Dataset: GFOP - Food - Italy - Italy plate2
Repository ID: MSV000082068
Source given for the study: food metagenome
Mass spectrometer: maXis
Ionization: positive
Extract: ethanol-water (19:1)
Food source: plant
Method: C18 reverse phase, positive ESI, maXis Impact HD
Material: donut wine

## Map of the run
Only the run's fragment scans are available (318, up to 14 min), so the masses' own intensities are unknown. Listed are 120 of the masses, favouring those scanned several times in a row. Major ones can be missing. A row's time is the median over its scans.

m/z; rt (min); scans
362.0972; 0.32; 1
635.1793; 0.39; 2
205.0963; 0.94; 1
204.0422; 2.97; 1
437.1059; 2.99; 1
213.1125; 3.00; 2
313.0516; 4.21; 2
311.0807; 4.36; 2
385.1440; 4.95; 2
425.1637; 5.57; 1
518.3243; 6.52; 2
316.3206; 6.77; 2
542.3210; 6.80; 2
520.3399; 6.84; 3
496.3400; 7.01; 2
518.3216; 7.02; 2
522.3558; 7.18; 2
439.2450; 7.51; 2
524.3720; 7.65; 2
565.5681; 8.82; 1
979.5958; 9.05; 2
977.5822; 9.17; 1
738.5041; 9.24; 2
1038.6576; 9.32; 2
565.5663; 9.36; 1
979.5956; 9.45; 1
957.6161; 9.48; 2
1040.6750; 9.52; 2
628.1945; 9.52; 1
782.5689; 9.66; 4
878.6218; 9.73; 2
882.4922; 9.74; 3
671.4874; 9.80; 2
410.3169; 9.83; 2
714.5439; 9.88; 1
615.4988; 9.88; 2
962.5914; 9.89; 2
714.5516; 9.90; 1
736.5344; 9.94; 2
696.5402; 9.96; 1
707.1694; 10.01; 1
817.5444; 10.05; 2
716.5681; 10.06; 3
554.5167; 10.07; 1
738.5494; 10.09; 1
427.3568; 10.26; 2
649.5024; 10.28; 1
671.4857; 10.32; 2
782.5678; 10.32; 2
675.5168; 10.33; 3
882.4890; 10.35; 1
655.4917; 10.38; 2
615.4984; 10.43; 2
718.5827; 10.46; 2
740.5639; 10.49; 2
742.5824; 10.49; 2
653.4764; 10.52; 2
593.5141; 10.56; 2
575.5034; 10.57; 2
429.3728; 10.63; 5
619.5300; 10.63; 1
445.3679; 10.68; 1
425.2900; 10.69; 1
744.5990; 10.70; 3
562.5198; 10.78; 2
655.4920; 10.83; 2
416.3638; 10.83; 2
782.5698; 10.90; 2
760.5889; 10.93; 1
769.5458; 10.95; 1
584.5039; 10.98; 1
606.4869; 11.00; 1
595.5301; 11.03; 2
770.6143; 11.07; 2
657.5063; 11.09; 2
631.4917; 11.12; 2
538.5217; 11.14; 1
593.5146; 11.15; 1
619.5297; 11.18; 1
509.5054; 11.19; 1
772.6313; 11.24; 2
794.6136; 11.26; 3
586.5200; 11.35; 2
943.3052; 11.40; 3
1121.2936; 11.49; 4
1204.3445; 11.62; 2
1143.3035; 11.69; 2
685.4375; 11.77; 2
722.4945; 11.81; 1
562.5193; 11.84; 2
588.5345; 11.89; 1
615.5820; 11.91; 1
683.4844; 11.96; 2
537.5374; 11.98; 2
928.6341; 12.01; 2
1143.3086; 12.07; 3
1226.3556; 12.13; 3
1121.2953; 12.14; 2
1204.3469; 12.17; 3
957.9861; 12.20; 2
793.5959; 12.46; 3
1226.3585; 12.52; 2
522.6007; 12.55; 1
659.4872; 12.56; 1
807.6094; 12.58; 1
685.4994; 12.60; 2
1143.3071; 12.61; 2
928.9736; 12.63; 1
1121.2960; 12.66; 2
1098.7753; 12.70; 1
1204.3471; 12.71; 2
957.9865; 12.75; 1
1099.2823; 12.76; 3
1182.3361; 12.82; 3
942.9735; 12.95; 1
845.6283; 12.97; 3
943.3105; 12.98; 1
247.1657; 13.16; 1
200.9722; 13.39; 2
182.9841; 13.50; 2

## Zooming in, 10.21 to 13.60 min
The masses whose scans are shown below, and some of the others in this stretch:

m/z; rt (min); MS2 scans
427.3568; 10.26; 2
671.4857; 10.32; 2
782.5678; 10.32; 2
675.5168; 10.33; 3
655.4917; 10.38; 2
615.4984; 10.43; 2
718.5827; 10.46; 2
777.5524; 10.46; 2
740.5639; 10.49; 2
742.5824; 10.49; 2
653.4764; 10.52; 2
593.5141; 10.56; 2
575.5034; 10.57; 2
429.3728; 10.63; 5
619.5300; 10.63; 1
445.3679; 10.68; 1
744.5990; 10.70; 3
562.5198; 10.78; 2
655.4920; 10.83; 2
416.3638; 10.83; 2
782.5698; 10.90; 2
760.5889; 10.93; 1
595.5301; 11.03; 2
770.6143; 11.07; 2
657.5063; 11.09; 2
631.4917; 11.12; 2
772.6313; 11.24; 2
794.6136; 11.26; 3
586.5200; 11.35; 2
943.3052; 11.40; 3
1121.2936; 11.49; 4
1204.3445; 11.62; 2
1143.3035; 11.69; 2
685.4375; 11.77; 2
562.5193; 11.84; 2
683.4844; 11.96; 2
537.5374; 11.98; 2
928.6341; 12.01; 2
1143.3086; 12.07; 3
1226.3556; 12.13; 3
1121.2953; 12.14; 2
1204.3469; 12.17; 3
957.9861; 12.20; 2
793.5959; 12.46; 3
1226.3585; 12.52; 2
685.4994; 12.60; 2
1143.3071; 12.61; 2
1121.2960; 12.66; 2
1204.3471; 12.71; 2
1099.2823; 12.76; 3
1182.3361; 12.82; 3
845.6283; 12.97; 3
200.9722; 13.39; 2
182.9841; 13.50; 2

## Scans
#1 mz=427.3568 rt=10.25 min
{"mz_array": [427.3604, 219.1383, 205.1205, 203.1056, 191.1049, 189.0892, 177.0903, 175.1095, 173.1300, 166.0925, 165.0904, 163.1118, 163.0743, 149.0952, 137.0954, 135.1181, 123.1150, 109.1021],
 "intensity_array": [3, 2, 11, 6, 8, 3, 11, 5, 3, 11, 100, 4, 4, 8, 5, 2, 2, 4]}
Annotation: Fragment formulas: 205.1205 C13H17O2+, 177.0903 C11H13O2+, 165.0904 C10H13O2+. The ion is C29H47O2+. Confidence 0.94. Class: Prenol lipids.
Ranked candidates for C29H46O2 [M+H]+:
  CC(C)=CCCC(C)=CCCC(C)CCCC1(C)CCc2c(C)c(O)c(C)c(C)c2O1: 0.48
  not listed: 0.52

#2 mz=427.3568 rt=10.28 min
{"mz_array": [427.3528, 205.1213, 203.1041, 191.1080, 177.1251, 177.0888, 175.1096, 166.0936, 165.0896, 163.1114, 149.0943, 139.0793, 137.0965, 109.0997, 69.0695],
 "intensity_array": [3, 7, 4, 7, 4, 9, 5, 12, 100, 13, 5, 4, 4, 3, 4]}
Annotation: Best ion formula, uncertain: C29H47O2+. This ion alone may not settle the call. Confidence 0.61.

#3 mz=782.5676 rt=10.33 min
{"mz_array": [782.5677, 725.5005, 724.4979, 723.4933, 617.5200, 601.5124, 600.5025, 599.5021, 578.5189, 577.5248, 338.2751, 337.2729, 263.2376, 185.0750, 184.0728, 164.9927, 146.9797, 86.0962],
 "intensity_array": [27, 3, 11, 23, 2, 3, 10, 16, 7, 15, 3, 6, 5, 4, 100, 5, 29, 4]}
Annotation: Assigned product ions: 599.5021 C39H67O4+, 337.2729 C21H37O3+, 86.0962 C5H12N+. The ion is C42H82NNaO8P+. Confidence 1.00. Class: Glycerophospholipids.

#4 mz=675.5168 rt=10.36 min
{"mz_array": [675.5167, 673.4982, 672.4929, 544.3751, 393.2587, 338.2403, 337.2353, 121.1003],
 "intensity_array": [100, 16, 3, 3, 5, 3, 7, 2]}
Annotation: Fragments with one fitting formula: 121.1003 C9H13+. Formula candidates: C39H72NaO7+ 0.27.

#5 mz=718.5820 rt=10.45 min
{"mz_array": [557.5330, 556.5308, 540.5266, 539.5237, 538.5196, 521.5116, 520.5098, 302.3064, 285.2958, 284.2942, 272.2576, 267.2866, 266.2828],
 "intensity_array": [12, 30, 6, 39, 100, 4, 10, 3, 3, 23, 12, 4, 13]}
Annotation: Fragments: 284.2942 C18H38NO+, 272.2576 C16H34NO2+, 266.2828 C18H36N+. The ion is C40H80NO9+.

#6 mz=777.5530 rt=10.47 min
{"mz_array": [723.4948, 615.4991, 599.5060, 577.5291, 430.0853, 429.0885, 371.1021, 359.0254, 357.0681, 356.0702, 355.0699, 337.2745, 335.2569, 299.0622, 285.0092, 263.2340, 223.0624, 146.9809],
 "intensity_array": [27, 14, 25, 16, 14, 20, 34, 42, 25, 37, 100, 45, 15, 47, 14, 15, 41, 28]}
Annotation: Likely siloxane background ion. Confidence 0.95.

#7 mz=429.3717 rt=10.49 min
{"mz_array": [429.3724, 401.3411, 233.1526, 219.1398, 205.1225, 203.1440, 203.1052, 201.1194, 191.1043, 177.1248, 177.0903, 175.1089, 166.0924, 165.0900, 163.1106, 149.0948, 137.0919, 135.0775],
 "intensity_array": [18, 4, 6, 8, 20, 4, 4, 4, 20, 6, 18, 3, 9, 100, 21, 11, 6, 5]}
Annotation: The ion is C29H49O2+. Confidence 0.94. Class: Prenol lipids. A better scan would help confirm this.

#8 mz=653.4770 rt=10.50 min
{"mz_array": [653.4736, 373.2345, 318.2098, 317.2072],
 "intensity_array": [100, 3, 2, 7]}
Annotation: Best ion formula, uncertain: C39H66NaO6+.

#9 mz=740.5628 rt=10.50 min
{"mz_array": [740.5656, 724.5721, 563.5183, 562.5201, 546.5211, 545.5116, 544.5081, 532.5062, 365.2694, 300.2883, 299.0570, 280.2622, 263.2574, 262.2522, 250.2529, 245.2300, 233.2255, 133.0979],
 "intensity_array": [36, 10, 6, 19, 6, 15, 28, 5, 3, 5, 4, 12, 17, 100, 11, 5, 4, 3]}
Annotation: Tentatively the lipid HexCer 34:0;O3 (C40H79NO9, [M+Na]+). This ion alone may not settle the call. Confidence 0.65.

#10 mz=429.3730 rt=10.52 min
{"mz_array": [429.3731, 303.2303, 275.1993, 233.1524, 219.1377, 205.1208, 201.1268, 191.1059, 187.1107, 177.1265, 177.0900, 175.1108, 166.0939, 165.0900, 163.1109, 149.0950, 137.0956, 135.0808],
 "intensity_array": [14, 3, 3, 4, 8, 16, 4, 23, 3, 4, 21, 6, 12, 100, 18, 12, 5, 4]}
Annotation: Assigned product ions: 191.1059 C12H15O2+, 177.0900 C11H13O2+, 165.0900 C10H13O2+. C29H49O2+; most likely C29H48O2 as [M+H]+. No structure assigned. Confidence 0.73.

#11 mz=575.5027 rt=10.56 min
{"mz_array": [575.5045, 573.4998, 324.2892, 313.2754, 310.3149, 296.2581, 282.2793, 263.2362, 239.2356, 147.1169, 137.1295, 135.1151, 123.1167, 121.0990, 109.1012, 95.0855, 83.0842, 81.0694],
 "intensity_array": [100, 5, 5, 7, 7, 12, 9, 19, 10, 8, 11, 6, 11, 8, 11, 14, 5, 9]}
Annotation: Fragments with one fitting formula: 123.1167 C9H15+, 109.1012 C8H13+, 95.0855 C7H11+, 81.0694 C6H9+.

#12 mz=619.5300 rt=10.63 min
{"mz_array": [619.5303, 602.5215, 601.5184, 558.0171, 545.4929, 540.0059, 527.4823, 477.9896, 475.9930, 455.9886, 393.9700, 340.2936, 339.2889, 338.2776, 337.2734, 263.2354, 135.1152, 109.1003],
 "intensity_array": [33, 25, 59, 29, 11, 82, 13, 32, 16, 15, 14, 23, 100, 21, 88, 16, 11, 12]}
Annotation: Peaks explained: 601.5184 C39H69O4+, 339.2889 C21H39O3+, 337.2734 C21H37O3+, 263.2354 C18H31O+. C39H71O5+; most likely C39H70O5 as [M+H]+. No structure assigned. Confidence 1.00.

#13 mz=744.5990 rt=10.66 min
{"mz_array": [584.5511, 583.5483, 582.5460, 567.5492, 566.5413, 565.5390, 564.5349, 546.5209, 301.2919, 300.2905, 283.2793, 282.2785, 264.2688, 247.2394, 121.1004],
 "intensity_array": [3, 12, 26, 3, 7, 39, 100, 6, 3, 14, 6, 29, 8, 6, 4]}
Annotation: Losses from the precursor: C6H12O6 to 564.5349. Fragments: 546.5209 C36H68NO2+, 282.2785 C18H36NO+. The ion is C42H82NO9+.

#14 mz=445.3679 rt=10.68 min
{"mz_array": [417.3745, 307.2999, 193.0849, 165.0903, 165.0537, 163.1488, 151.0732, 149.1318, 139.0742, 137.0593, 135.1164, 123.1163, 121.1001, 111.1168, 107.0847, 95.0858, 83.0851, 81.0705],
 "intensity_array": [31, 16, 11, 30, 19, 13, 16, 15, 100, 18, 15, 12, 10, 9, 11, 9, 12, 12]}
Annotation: Peaks explained: 165.0903 C10H13O2+, 139.0742 C8H11O2+. The ion is C29H49O3+. Confidence 0.98.
Ranked candidates for C29H48O3 [M+H]+:
  Cc1c(C)c2c(c(C=O)c1O)CCC(C)(CCCC(C)CCCC(C)CCCC(C)C)O2: 0.08
  CC(=CCC1=C(C)C(=O)C2(C)OC2(C)C1=O)CCCC(C)CCCC(C)CCCC(C)C: 0.04
  not listed: 0.88

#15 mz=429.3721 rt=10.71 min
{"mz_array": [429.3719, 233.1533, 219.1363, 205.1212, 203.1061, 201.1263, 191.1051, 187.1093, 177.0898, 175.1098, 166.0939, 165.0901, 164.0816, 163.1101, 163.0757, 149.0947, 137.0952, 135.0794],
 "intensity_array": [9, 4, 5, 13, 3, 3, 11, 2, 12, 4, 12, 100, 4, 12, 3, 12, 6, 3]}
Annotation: Assigned product ions: 205.1212 C13H17O2+, 165.0901 C10H13O2+, 163.1101 C11H15O+, 149.0947 C10H13O+. The ion is C29H49O2+. Confidence 0.98.
Ranked candidates for C29H48O2 [M+H]+:
  Cc1c(C)c2c(c(C)c1O)CCC(C)(C=CCC(C)CCCC(C)CCCC(C)C)O2: 0.26
  not listed: 0.74

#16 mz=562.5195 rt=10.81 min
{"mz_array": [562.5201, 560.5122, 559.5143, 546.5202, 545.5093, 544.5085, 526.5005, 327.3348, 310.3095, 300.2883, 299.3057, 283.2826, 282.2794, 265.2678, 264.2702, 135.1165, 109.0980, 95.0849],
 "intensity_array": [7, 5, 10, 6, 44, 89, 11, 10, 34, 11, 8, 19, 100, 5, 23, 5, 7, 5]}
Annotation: Best ion formula, uncertain: C36H68NO3+. The call may need more than this one scan.

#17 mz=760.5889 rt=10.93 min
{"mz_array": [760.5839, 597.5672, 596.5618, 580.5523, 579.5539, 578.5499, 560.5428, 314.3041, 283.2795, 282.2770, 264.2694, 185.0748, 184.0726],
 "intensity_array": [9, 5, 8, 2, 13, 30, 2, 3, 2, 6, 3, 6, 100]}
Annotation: Assigned ions: 578.5499 C37H72NO3+, 184.0726 C5H15NO4P+. [M+H]+ of PC 34:1, C42H82NO8P (rule-based lipid annotation). Only the total of carbons and double bonds is known.

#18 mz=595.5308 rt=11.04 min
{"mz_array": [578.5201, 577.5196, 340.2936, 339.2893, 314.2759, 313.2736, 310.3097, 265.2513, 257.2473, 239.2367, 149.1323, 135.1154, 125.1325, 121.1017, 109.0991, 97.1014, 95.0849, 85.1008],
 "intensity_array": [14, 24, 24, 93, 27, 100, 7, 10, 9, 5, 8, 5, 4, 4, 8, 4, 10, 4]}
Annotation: Fragments: 313.2736 C19H37O3+, 265.2513 C18H33O+, 257.2473 C16H33O2+, 239.2367 C16H31O+, 149.1323 C11H17+, 95.0849 C7H11+. Best ion formula, uncertain: C37H71O5+.

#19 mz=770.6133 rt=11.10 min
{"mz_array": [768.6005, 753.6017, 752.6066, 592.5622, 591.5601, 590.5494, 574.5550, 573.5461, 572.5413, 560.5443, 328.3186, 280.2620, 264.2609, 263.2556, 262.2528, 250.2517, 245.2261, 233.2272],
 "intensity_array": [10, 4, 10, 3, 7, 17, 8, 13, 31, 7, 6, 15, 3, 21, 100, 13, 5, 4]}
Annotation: Fragment formulas: 590.5494 C38H72NO3+, 262.2528 C18H32N+. [M+H]+ of HexCer 38:2;O3, C44H83NO9. Confidence 0.99.

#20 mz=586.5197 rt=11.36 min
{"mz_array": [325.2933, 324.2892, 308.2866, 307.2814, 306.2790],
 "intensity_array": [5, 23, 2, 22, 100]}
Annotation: Assigned ions: 324.2892 C20H38NO2+, 306.2790 C20H36NO+. C38H68NO3+; most likely C38H67NO3 as [M+H]+. No structure assigned. Confidence 0.94. Class: Fatty Acyls.
Ranked candidates for C38H67NO3 [M+H]+:
  CCCCCC=CCC=CCCCCCCCC(=O)NCCOC(=O)CCCCCCCC=CCC=CCCCCC (in silico): 0.18
  CCCCCC=CCC=CCCCCCCCC(=O)N(CCO)C(=O)CCCCCCCC=CCC=CCCCCC: 0.04
  not listed: 0.78

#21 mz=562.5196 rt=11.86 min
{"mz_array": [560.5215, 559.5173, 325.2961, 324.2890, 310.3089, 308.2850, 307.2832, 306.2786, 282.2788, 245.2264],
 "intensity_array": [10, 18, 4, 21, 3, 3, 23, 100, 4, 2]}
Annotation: Fragment formulas: 324.2890 C20H38NO2+, 306.2786 C20H36NO+, 282.2788 C18H36NO+. C36H68NO3+; most likely C36H67NO3 as [M+H]+. No structure assigned. Confidence 0.72.
Ranked candidates for C36H67NO3 [M+H]+:
  CCCCCC=CCC=CCCCCCCCC(=O)NCCOC(=O)CCCCCCCCCCCCCCC (in silico): 0.15
  2-(hexadecanoylamino)ethyl (9Z,12Z)-octadeca-9,12-dienoate, CCCCCC=CCC=CCCCCCCCC(=O)OCCNC(=O)CCCCCCCCCCCCCCC: 0.03
  not listed: 0.82

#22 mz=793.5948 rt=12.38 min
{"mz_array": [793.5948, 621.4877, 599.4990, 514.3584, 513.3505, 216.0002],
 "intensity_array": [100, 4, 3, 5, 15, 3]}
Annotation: C48H82NaO7+; most likely C48H82O7 as [M+Na]+. No structure assigned. A better scan would help confirm this. Confidence 0.74.

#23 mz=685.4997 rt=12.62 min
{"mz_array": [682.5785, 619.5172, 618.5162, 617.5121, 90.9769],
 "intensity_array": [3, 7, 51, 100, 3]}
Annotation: Formula candidates: C40H70NaO7+ 0.09.

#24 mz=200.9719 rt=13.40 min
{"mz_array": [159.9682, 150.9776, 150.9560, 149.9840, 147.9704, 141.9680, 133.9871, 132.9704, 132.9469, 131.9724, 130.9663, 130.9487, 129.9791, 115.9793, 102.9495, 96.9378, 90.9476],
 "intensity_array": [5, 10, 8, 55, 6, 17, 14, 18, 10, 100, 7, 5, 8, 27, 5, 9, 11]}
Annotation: Likely inorganic or metal-containing ion. Confidence 0.80.

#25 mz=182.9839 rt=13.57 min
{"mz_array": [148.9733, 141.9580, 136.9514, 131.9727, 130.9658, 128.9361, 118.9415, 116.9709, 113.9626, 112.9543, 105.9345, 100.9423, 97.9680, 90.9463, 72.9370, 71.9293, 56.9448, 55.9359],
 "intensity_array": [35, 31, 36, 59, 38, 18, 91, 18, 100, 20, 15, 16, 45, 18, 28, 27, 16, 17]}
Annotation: Likely inorganic or metal-containing ion. Confidence 0.80.

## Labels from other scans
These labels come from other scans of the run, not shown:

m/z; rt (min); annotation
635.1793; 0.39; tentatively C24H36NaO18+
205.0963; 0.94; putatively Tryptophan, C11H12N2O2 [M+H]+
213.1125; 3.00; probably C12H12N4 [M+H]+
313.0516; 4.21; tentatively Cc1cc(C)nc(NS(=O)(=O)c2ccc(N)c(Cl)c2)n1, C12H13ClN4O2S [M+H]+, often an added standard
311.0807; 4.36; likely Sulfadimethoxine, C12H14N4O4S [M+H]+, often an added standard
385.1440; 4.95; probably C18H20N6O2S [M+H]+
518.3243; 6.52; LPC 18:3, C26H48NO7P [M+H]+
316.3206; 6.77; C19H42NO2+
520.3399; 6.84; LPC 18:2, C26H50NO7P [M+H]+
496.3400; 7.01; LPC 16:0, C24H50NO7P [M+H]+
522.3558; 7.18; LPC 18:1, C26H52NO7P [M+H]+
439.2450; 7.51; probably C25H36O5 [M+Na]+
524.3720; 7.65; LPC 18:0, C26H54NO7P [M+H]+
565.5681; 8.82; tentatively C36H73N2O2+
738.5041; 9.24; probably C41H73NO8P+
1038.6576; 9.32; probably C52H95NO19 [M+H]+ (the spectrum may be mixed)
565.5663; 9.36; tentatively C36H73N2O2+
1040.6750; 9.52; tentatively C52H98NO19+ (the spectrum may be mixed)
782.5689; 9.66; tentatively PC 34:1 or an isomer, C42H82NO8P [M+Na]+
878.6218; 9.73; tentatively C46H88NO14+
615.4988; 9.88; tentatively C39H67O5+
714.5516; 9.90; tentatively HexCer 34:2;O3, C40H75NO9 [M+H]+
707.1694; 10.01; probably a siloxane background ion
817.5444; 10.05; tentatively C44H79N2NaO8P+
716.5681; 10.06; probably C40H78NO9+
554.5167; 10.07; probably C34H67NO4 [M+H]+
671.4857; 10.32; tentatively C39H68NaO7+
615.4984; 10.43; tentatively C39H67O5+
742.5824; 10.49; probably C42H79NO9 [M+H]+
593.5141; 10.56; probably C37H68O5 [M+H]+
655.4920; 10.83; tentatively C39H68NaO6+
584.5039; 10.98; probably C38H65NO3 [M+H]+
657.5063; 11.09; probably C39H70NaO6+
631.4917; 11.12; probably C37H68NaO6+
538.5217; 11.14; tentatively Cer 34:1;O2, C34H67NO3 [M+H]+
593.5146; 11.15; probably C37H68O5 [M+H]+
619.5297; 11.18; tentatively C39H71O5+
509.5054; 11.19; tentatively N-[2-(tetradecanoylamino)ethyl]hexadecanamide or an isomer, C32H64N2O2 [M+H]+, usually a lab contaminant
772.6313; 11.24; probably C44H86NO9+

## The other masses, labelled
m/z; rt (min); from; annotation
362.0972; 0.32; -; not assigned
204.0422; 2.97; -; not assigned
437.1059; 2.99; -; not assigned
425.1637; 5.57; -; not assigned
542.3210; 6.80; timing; probably [M+Na]+ of the molecule that gives 520.3399 (LPC 18:2)
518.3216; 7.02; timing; probably [M+Na]+ of the molecule that gives 496.3400 (LPC 16:0)
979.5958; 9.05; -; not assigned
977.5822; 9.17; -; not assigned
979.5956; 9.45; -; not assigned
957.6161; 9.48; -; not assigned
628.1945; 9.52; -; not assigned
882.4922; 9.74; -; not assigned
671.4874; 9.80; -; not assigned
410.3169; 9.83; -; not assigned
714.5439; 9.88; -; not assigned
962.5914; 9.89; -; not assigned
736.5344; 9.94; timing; probably [M+Na]+ of the molecule that gives 714.5516 (tentatively HexCer 34:2;O3)
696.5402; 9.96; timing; probably [M+H-H2O]+ of the molecule that gives 714.5516 (tentatively HexCer 34:2;O3)
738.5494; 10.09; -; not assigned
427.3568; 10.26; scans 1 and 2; C29H47O2+
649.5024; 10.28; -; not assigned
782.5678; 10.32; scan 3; C42H82NNaO8P+
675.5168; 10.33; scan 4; not assigned
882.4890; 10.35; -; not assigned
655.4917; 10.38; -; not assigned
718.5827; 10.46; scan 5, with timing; probably [M+H]+ of the molecule that gives 740.5639 (tentatively HexCer 34:0;O3)
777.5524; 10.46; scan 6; probably a siloxane background ion
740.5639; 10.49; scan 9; tentatively HexCer 34:0;O3, C40H79NO9 [M+Na]+
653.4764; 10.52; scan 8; tentatively C39H66NaO6+
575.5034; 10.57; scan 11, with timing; probably [M+H-H2O]+ of the molecule that gives 593.5141 (C37H68O5)
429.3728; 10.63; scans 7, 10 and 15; probably C29H48O2 [M+H]+
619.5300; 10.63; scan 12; probably C39H70O5 [M+H]+
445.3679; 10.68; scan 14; C29H49O3+
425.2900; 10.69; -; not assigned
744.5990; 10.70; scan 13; probably C42H82NO9+
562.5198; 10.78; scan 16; tentatively C36H68NO3+
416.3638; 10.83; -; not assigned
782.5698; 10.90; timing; probably [M+Na]+ of the molecule that gives 760.5889 (PC 34:1)
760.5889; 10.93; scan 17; PC 34:1, C42H82NO8P [M+H]+
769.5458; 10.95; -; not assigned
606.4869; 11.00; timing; probably [M+Na]+ of the molecule that gives 584.5039 (C38H65NO3)
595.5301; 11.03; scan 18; tentatively C37H71O5+
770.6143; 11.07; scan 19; HexCer 38:2;O3, C44H83NO9 [M+H]+
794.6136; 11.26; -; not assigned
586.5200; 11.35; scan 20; probably C38H67NO3 [M+H]+
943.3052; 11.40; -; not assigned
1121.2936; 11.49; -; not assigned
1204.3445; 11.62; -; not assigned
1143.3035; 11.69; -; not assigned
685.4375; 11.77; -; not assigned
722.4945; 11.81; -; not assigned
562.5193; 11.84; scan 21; probably C36H67NO3 [M+H]+
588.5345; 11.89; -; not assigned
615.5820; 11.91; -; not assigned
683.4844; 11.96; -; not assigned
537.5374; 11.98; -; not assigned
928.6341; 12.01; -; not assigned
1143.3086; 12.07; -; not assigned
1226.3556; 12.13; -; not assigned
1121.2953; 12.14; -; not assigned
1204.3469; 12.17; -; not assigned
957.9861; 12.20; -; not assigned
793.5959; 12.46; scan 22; probably C48H82O7 [M+Na]+
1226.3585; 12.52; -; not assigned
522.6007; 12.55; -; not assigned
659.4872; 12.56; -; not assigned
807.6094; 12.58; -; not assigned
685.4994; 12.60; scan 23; not assigned
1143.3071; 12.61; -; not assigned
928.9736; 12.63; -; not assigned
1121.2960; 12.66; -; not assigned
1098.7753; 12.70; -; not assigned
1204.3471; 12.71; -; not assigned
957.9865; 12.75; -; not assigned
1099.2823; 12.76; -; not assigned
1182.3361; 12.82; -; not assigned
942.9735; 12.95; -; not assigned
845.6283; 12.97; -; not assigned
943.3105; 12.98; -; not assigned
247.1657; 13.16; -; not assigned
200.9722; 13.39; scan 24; probably an inorganic or metal-containing ion
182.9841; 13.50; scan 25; probably an inorganic or metal-containing ion

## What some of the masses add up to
- At 6.84 min, 2 masses probably come from one molecule, LPC 18:2 (C26H50NO7P): 520.3399 [M+H]+ and 542.3210 [M+Na]+.
- At 7.01 min, 2 masses probably come from one molecule, LPC 16:0 (C24H50NO7P): 496.3400 [M+H]+ and 518.3216 [M+Na]+.
- At 9.90 min, 3 masses probably come from one molecule, tentatively HexCer 34:2;O3 (C40H75NO9): 714.5516 [M+H]+, 736.5344 [M+Na]+ and 696.5402 [M+H-H2O]+.
- At 10.49 min, 2 masses probably come from one molecule, tentatively HexCer 34:0;O3 (C40H79NO9): 740.5639 [M+Na]+ and 718.5827 [M+H]+.
- At 10.56 min, 2 masses probably come from one molecule, C37H68O5: 593.5141 [M+H]+ and 575.5034 [M+H-H2O]+.
- At 10.93 min, 2 masses probably come from one molecule, PC 34:1 (C42H82NO8P): 760.5889 [M+H]+ and 782.5698 [M+Na]+.
- At 10.98 min, 2 masses probably come from one molecule, C38H65NO3: 584.5039 [M+H]+ and 606.4869 [M+Na]+.